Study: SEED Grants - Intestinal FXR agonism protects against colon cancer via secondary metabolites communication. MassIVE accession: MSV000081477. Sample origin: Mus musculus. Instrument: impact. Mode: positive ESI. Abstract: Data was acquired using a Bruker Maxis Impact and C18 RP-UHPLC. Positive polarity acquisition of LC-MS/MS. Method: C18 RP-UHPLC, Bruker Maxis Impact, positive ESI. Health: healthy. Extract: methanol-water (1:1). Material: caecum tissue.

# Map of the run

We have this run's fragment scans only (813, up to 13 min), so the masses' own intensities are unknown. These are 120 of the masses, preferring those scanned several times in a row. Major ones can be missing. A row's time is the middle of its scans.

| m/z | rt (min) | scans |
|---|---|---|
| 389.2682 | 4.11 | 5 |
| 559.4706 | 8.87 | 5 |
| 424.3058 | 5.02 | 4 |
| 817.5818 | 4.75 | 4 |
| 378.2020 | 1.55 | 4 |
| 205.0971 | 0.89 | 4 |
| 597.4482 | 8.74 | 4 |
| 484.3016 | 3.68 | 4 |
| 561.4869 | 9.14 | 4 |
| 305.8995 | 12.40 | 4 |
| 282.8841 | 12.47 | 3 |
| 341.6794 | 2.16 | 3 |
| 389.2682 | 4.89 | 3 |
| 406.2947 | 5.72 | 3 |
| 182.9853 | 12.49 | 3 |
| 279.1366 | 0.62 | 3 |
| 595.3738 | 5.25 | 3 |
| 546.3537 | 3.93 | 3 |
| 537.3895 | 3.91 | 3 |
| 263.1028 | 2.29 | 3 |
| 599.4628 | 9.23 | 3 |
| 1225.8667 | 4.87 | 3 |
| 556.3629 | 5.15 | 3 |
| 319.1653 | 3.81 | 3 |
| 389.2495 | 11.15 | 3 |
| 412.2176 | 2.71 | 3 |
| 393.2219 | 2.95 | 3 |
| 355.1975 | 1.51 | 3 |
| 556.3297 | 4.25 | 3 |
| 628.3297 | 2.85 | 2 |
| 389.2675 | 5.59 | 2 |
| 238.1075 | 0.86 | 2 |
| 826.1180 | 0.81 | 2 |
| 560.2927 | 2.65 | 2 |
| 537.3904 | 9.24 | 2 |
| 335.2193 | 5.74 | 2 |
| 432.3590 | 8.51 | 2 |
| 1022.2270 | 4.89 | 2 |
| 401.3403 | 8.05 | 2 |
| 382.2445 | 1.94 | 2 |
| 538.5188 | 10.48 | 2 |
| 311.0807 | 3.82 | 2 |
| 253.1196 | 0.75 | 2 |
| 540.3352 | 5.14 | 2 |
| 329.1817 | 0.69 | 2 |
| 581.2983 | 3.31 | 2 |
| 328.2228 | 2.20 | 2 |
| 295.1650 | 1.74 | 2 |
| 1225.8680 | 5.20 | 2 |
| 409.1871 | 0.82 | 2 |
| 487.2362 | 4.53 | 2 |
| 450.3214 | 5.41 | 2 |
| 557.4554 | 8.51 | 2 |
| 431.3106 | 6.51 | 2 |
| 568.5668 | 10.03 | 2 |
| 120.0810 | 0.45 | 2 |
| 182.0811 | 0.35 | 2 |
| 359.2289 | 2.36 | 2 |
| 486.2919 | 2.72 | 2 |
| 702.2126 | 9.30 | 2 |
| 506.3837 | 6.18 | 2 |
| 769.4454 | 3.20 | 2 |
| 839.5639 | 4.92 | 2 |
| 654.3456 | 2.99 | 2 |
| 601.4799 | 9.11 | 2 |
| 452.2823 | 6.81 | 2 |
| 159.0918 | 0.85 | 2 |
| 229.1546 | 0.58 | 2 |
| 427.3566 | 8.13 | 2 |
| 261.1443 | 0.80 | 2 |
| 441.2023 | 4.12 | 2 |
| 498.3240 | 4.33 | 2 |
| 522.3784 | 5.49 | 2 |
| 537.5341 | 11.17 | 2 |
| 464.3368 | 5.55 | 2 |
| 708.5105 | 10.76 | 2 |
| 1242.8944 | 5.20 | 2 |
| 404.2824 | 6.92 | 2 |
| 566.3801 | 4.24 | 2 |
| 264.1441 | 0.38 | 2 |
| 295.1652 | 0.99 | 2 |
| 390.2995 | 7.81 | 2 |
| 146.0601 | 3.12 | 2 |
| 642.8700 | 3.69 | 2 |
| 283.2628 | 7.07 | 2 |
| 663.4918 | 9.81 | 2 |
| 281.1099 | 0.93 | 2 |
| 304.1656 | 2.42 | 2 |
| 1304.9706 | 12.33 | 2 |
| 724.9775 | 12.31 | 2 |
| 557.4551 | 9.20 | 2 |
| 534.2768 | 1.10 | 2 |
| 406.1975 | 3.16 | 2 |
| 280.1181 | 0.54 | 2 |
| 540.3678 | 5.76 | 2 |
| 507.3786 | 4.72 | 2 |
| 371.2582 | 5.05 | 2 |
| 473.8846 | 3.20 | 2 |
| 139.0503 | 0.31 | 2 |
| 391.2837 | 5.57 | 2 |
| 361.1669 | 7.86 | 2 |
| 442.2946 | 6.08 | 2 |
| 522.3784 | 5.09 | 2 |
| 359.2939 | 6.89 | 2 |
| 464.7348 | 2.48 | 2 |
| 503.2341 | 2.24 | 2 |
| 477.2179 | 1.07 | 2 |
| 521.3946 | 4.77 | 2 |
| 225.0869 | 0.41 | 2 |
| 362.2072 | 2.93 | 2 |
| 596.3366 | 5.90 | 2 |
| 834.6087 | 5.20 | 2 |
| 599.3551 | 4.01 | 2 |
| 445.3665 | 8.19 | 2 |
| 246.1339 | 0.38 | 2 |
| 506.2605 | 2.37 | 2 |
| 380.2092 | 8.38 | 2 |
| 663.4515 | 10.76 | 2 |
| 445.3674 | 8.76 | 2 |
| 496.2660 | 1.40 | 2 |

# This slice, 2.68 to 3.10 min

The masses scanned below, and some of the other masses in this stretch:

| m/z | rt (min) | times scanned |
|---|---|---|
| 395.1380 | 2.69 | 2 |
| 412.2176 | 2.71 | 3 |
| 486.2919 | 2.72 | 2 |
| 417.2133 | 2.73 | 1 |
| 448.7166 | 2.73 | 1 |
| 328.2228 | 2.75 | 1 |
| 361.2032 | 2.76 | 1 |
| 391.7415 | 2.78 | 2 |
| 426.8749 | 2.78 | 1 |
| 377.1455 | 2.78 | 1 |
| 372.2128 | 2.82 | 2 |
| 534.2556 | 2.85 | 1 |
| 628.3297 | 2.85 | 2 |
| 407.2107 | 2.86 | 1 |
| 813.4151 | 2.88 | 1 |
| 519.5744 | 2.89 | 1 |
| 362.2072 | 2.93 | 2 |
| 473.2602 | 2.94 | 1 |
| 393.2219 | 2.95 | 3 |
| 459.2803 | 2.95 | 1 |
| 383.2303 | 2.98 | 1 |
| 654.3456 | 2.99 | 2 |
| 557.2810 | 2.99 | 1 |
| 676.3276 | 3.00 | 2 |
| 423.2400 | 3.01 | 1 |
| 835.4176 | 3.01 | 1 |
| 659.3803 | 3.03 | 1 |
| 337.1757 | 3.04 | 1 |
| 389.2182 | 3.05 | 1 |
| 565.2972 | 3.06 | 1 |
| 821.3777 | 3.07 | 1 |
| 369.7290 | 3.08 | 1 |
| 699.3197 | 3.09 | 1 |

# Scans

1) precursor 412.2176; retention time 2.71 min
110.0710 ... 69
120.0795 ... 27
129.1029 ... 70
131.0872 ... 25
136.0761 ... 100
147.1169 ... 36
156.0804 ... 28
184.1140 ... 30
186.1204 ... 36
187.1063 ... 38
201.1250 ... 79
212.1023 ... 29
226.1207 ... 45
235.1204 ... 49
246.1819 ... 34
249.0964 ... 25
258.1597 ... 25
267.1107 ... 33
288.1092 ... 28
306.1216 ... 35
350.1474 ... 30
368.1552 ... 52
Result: Small ions: 156.0804 C11H10N+, 147.1169 C11H15+, 136.0761 C8H10NO+, 110.0710 C5H8N3+.

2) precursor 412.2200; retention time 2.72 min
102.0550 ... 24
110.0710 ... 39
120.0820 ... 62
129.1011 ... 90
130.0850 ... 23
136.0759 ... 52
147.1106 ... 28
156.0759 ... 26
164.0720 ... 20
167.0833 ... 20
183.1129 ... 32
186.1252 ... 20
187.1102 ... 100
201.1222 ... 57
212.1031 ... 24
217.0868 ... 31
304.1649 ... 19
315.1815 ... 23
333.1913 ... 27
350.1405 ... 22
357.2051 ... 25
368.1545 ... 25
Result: Small ions: 136.0759 C8H10NO+, 110.0710 C5H8N3+, 102.0550 C4H8NO2+.

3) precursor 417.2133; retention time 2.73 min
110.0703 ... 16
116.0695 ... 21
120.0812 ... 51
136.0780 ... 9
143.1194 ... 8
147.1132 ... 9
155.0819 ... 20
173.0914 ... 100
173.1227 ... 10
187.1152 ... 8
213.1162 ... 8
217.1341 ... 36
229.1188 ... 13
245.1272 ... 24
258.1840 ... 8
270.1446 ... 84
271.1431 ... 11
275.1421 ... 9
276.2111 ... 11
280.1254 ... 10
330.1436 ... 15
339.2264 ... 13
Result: Best ion formula, uncertain: C21H29N4O5+.
Structure candidates for C21H28N4O5 [M+H]+, most likely first: NC(Cc1ccccc1)C(=O)N1CCCC1C(=O)NCC(=O)N1CCCC1C(=O)O (0.21) | O=C(O)CNC(=O)C1CCCN1C(=O)C(Cc1ccccc1)NC(=O)C1CCCN1 (0.14) | NC(Cc1ccccc1)C(=O)N1CCCC1C(=O)N1CCCC1C(=O)NCC(=O)O (in silico) (0.04) | other (0.61)
Annotated peaks: 110.0703 C5H8N3+ | 120.0812 C8H10N+ | 147.1132 C6H15N2O2+ | 155.0819 C7H11N2O2+ | 173.0914 C7H13N2O3+ | 217.1341 C13H17N2O+ | 229.1188 C10H17N2O4+ | 270.1446 C12H20N3O4+ | 271.1431 C16H19N2O2+ | 330.1436 C17H20N3O4+ (C4H9NO lost)

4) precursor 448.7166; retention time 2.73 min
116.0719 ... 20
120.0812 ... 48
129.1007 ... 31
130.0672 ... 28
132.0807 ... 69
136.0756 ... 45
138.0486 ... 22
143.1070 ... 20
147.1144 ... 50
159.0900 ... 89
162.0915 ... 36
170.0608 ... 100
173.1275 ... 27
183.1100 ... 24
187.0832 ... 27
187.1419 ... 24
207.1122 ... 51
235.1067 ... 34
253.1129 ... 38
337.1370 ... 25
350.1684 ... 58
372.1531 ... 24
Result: Small ions: 143.1070 C8H15O2+, 136.0756 C8H10NO+, 132.0807 C9H10N+, 120.0812 C8H10N+.

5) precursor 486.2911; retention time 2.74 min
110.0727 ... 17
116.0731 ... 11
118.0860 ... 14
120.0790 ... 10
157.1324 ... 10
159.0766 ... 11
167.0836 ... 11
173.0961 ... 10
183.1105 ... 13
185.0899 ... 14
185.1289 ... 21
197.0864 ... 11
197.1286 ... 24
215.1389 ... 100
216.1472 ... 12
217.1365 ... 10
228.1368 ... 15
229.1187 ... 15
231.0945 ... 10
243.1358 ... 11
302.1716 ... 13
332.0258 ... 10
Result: Ion C22H40N5O7+, likely [M+H]+ of C22H39N5O7; structure open. Class: Polypeptides. A better scan would help confirm this.
Structure candidates for C22H39N5O7 [M+H]+, most likely first: CC(C)CC(N)C(=O)NC(C)C(=O)NC(CO)C(=O)N1CCCC1C(=O)NC(C(=O)O)C(C)C (in silico) (0.07) | CC(C)CC(NC(=O)C(C)N)C(=O)NC(CO)C(=O)N1CCCC1C(=O)NC(C(=O)O)C(C)C (in silico) (0.03) | other (0.90)
Annotated peaks: 118.0860 C5H12NO2+ | 159.0766 C6H11N2O3+ | 173.0961 C12H13O+ | 183.1105 C7H13N5O+• | 185.0899 C6H11N5O2+• | 185.1289 C9H17N2O2+ | 197.1286 C10H17N2O2+ | 215.1389 C10H19N2O3+ | 228.1368 C13H16N4+• | 229.1187 C10H17N2O4+ | 243.1358 C14H17N3O+• | 302.1716 C13H24N3O5+

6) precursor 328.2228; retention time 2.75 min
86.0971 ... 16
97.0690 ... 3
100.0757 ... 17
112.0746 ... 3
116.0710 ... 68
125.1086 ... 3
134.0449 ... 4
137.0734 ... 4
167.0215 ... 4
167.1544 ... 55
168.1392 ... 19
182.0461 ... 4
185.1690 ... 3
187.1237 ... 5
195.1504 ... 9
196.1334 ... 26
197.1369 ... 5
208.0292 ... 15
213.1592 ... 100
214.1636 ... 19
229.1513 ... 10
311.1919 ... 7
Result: Ion C16H30N3O4+, likely [M+H]+ of C16H29N3O4; structure open. Class: Carboxylic acids and derivatives.
Structure candidates for C16H29N3O4 [M+H]+, most likely first: Val-Leu-Pro, CC(C)CC(NC(=O)C(N)C(C)C)C(=O)N1CCCC1C(=O)O (0.06) | Val-Ile-Pro, CCC(C)C(NC(=O)C(N)C(C)C)C(=O)N1CCCC1C(=O)O (0.04) | other (0.90)
Annotated peaks: 86.0971 C5H12N+ | 100.0757 C5H10NO+ | 116.0710 C5H10NO2+ | 134.0449 C4H8NO4+ | 167.1544 C10H19N2+ | 168.1392 C10H18NO+ | 196.1334 C11H18NO2+ | 213.1592 C11H21N2O2+

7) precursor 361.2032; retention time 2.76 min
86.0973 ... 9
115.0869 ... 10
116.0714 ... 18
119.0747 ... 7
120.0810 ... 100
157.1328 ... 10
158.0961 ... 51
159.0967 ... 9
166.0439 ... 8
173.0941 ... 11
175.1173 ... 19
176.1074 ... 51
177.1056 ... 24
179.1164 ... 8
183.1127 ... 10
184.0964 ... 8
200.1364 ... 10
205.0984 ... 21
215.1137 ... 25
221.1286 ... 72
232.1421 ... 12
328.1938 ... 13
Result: Small ions: 158.0961 C11H12N+, 120.0810 C8H10N+, 115.0869 C5H11N2O+.

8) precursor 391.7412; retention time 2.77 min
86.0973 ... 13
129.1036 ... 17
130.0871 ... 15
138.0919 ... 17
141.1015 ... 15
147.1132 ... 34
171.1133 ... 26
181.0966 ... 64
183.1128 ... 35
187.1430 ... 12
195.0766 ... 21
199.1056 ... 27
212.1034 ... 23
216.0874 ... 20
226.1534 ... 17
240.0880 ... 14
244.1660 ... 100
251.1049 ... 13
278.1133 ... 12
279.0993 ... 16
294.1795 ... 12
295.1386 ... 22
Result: Small ions: 147.1132 C6H15N2O2+.

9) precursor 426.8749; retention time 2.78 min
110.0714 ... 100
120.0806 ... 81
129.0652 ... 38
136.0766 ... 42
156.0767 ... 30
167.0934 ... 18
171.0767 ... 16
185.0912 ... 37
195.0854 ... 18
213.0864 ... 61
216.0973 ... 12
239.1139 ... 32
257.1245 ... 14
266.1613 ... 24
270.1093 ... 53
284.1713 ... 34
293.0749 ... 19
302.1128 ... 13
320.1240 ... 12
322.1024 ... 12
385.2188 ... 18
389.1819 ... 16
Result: Small ions: 171.0767 C7H11N2O3+, 156.0767 C6H10N3O2+, 120.0806 C8H10N+, 110.0714 C5H8N3+.

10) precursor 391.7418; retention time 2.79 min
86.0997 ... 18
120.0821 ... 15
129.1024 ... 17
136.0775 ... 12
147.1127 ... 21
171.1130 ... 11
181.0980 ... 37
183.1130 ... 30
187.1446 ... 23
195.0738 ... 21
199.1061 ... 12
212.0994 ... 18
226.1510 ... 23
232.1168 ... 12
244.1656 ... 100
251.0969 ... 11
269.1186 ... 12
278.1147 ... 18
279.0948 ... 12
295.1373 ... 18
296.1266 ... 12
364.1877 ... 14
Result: Small ions: 171.1130 C8H15N2O2+, 147.1127 C6H15N2O2+, 129.1024 C6H13N2O+.

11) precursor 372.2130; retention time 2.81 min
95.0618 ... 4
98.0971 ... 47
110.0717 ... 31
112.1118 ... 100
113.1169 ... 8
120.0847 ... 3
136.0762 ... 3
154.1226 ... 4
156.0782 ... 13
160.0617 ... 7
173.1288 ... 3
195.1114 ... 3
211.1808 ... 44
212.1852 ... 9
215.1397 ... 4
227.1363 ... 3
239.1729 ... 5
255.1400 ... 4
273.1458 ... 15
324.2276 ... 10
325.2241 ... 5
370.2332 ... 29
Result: Small ions: 160.0617 C7H6N5+, 112.1118 C7H14N+, 110.0717 C5H8N3+.

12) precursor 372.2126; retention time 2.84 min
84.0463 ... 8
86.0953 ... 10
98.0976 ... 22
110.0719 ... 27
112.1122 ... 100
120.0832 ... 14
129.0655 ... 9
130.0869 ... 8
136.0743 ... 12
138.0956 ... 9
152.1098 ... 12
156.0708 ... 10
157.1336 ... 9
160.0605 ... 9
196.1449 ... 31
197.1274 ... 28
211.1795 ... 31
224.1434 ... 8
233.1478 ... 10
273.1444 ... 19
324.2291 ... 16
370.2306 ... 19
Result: Small ions: 160.0605 C6H10NO4+, 157.1336 C8H17N2O+, 129.0655 C5H9N2O2+, 112.1122 C7H14N+.

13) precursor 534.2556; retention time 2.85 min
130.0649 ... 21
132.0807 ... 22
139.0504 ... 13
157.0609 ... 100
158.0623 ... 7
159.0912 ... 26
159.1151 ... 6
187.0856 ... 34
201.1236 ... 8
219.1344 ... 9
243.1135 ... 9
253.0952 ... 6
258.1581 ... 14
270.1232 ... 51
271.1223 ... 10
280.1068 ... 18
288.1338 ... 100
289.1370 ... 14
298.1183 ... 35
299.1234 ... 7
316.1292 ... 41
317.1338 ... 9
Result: Best ion formula, uncertain: C25H36N5O8+.
Annotated peaks: 130.0649 C9H8N+ | 132.0807 C9H10N+ | 139.0504 C6H7N2O2+ | 157.0609 C6H9N2O3+ | 159.0912 C10H11N2+ | 187.0856 C11H11N2O+ | 201.1236 C9H17N2O3+ | 219.1344 C9H19N2O4+ | 243.1135 C14H15N2O2+ | 270.1232 C15H16N3O2+ | 271.1223 C19H15N2+ | 288.1338 C15H18N3O3+ | 298.1183 C16H16N3O3+ | 316.1292 C16H18N3O4+

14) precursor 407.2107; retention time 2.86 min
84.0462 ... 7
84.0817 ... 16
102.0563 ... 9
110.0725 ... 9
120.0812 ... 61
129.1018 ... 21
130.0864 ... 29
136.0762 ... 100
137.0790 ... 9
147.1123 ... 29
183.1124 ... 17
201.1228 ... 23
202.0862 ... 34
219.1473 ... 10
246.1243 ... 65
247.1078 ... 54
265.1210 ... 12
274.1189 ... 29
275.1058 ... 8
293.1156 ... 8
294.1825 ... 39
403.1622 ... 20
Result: Small ions: 147.1123 C6H15N2O2+, 130.0864 C6H12NO2+, 129.1018 C6H13N2O+, 120.0812 C8H10N+.

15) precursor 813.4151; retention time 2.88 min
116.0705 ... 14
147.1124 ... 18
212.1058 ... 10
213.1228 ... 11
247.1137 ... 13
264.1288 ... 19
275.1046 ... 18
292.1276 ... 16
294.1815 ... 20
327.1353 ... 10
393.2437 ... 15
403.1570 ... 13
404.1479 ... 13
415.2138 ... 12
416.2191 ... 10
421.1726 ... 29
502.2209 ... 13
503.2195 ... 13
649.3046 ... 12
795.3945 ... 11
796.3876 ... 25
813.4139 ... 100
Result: Losses from the precursor: NH3 to 796.3876. Small ions: 147.1124 C6H15N2O2+, 116.0705 C5H10NO2+.

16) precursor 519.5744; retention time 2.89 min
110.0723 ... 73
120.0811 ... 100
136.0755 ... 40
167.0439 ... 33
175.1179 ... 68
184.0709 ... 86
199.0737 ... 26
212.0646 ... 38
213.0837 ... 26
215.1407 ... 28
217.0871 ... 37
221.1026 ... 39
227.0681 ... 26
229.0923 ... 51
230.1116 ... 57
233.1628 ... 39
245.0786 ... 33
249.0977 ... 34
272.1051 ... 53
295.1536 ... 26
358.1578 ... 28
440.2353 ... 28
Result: Small ions: 136.0755 C8H10NO+, 120.0811 C8H10N+.

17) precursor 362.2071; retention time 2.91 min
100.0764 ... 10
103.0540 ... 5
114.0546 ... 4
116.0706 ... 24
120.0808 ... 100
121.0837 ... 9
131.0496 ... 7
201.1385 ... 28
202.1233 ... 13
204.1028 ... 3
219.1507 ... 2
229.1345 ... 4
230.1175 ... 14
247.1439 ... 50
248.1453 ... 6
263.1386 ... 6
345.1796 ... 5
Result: [M+H]+ of C19H27N3O4; a weak lead is Val-Phe-Pro, CC(C)C(N)C(=O)NC(Cc1ccccc1)C(=O)N1CCCC1C(=O)O or something close to it.
Structure candidates for C19H27N3O4 [M+H]+, most likely first: Val-Phe-Pro, CC(C)C(N)C(=O)NC(Cc1ccccc1)C(=O)N1CCCC1C(=O)O (0.07) | Phe-Val-Pro, CC(C)C(NC(=O)C(N)Cc1ccccc1)C(=O)N1CCCC1C(=O)O (0.05) | other (0.88)
Annotated peaks: 100.0764 C5H10NO+ | 103.0540 C8H7+ | 116.0706 C5H10NO2+ | 120.0808 C8H10N+ | 131.0496 C9H7O+ | 201.1385 C13H17N2+ | 202.1233 C13H16NO+ | 230.1175 C14H16NO2+ | 247.1439 C14H19N2O2+ | 263.1386 C14H19N2O3+ (C5H9NO lost) | 345.1796 C19H25N2O4+ (NH3 lost)

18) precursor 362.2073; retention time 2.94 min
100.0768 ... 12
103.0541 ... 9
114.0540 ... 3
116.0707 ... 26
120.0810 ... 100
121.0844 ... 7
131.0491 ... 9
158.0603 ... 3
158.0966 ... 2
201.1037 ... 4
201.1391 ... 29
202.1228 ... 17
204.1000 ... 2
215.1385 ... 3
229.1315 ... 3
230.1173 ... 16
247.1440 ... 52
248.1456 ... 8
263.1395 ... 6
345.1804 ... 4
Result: [M+H]+ of C19H27N3O4; a weak lead is Val-Phe-Pro, CC(C)C(N)C(=O)NC(Cc1ccccc1)C(=O)N1CCCC1C(=O)O or something close to it. Class: Carboxylic acids and derivatives.
Structure candidates for C19H27N3O4 [M+H]+, most likely first: Val-Phe-Pro, CC(C)C(N)C(=O)NC(Cc1ccccc1)C(=O)N1CCCC1C(=O)O (0.07) | Phe-Val-Pro, CC(C)C(NC(=O)C(N)Cc1ccccc1)C(=O)N1CCCC1C(=O)O (0.05) | other (0.88)
Annotated peaks: 103.0541 C8H7+ | 116.0707 C5H10NO2+ | 120.0810 C8H10N+ | 131.0491 C9H7O+ | 201.1391 C13H17N2+ | 202.1228 C13H16NO+ | 230.1173 C14H16NO2+ | 247.1440 C14H19N2O2+ | 263.1395 C14H19N2O3+ (C5H9NO lost)

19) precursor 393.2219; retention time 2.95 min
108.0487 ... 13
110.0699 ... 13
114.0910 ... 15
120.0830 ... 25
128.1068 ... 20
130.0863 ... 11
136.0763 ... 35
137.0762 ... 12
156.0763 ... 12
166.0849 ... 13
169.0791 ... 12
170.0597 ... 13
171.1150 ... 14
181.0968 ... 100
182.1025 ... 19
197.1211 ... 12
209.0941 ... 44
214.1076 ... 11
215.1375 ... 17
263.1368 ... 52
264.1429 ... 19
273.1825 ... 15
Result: Best ion formula, uncertain: C17H33N2O8+. A better scan would help confirm this.

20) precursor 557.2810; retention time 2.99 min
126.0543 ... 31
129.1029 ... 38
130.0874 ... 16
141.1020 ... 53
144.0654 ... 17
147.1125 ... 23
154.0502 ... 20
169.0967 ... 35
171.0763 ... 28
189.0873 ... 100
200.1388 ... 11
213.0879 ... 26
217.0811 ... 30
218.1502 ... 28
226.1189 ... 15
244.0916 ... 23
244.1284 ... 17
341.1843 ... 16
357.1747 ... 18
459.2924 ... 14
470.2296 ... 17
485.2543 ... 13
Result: Small ions: 171.0763 C7H11N2O3+, 169.0967 C8H13N2O2+, 154.0502 C7H8NO3+, 147.1125 C6H15N2O2+, 144.0654 C6H10NO3+, 141.1020 C7H13N2O+.

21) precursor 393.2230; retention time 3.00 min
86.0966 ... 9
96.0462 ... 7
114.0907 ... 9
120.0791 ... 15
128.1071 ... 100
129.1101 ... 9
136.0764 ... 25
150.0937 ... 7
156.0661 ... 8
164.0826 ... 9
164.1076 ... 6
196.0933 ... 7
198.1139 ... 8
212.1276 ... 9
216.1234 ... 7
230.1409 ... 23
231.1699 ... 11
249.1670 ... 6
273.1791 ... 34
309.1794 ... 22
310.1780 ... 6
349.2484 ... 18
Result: Best ion formula, uncertain: C17H33N2O8+.
Annotated peaks: 86.0966 C5H12N+ | 114.0907 C6H12NO+ | 128.1071 C7H14NO+ | 136.0764 C8H10NO+ | 156.0661 C7H10NO3+ | 164.1076 C10H14NO+ | 212.1276 C11H18NO3+ | 216.1234 C10H18NO4+ | 230.1409 C14H18N2O+• | 231.1699 C11H23N2O3+

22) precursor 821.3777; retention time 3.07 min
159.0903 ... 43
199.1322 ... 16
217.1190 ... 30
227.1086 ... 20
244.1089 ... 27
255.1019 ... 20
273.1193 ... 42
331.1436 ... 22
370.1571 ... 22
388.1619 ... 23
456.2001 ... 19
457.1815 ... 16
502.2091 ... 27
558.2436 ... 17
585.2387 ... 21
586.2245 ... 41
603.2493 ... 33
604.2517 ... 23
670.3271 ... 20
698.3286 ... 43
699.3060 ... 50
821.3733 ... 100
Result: Not annotated.

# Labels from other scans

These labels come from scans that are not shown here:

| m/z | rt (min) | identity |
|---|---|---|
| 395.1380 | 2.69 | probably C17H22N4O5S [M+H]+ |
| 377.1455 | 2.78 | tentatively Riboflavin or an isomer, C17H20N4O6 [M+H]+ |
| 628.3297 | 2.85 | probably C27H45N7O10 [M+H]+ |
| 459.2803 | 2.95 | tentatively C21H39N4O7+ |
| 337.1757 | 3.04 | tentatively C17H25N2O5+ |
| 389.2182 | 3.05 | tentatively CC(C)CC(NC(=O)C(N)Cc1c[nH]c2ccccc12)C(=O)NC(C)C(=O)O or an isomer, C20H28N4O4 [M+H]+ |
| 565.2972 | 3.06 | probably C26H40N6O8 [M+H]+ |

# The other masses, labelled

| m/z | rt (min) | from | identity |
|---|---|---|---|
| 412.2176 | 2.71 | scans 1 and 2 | not assigned |
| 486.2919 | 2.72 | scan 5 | probably C22H39N5O7 [M+H]+ |
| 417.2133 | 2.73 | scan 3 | tentatively C21H29N4O5+ |
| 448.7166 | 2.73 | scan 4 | not assigned |
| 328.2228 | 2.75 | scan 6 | probably C16H29N3O4 [M+H]+ |
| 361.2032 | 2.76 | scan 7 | not assigned |
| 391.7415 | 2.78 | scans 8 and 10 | not assigned |
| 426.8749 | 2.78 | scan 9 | not assigned |
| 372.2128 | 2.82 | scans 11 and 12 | not assigned |
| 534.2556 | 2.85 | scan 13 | tentatively C25H36N5O8+ |
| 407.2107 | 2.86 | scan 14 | not assigned |
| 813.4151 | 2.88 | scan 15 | not assigned |
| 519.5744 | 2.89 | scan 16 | not assigned |
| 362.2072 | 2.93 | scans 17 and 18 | tentatively Val-Phe-Pro or an isomer, C19H27N3O4 [M+H]+ |
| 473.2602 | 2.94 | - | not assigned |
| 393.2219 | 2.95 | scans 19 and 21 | tentatively C17H33N2O8+ |
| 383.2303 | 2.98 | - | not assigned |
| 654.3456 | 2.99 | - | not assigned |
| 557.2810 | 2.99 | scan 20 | not assigned |
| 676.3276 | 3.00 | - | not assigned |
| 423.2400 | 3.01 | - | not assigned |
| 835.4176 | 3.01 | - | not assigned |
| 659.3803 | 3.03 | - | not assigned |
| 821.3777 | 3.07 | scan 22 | not assigned |
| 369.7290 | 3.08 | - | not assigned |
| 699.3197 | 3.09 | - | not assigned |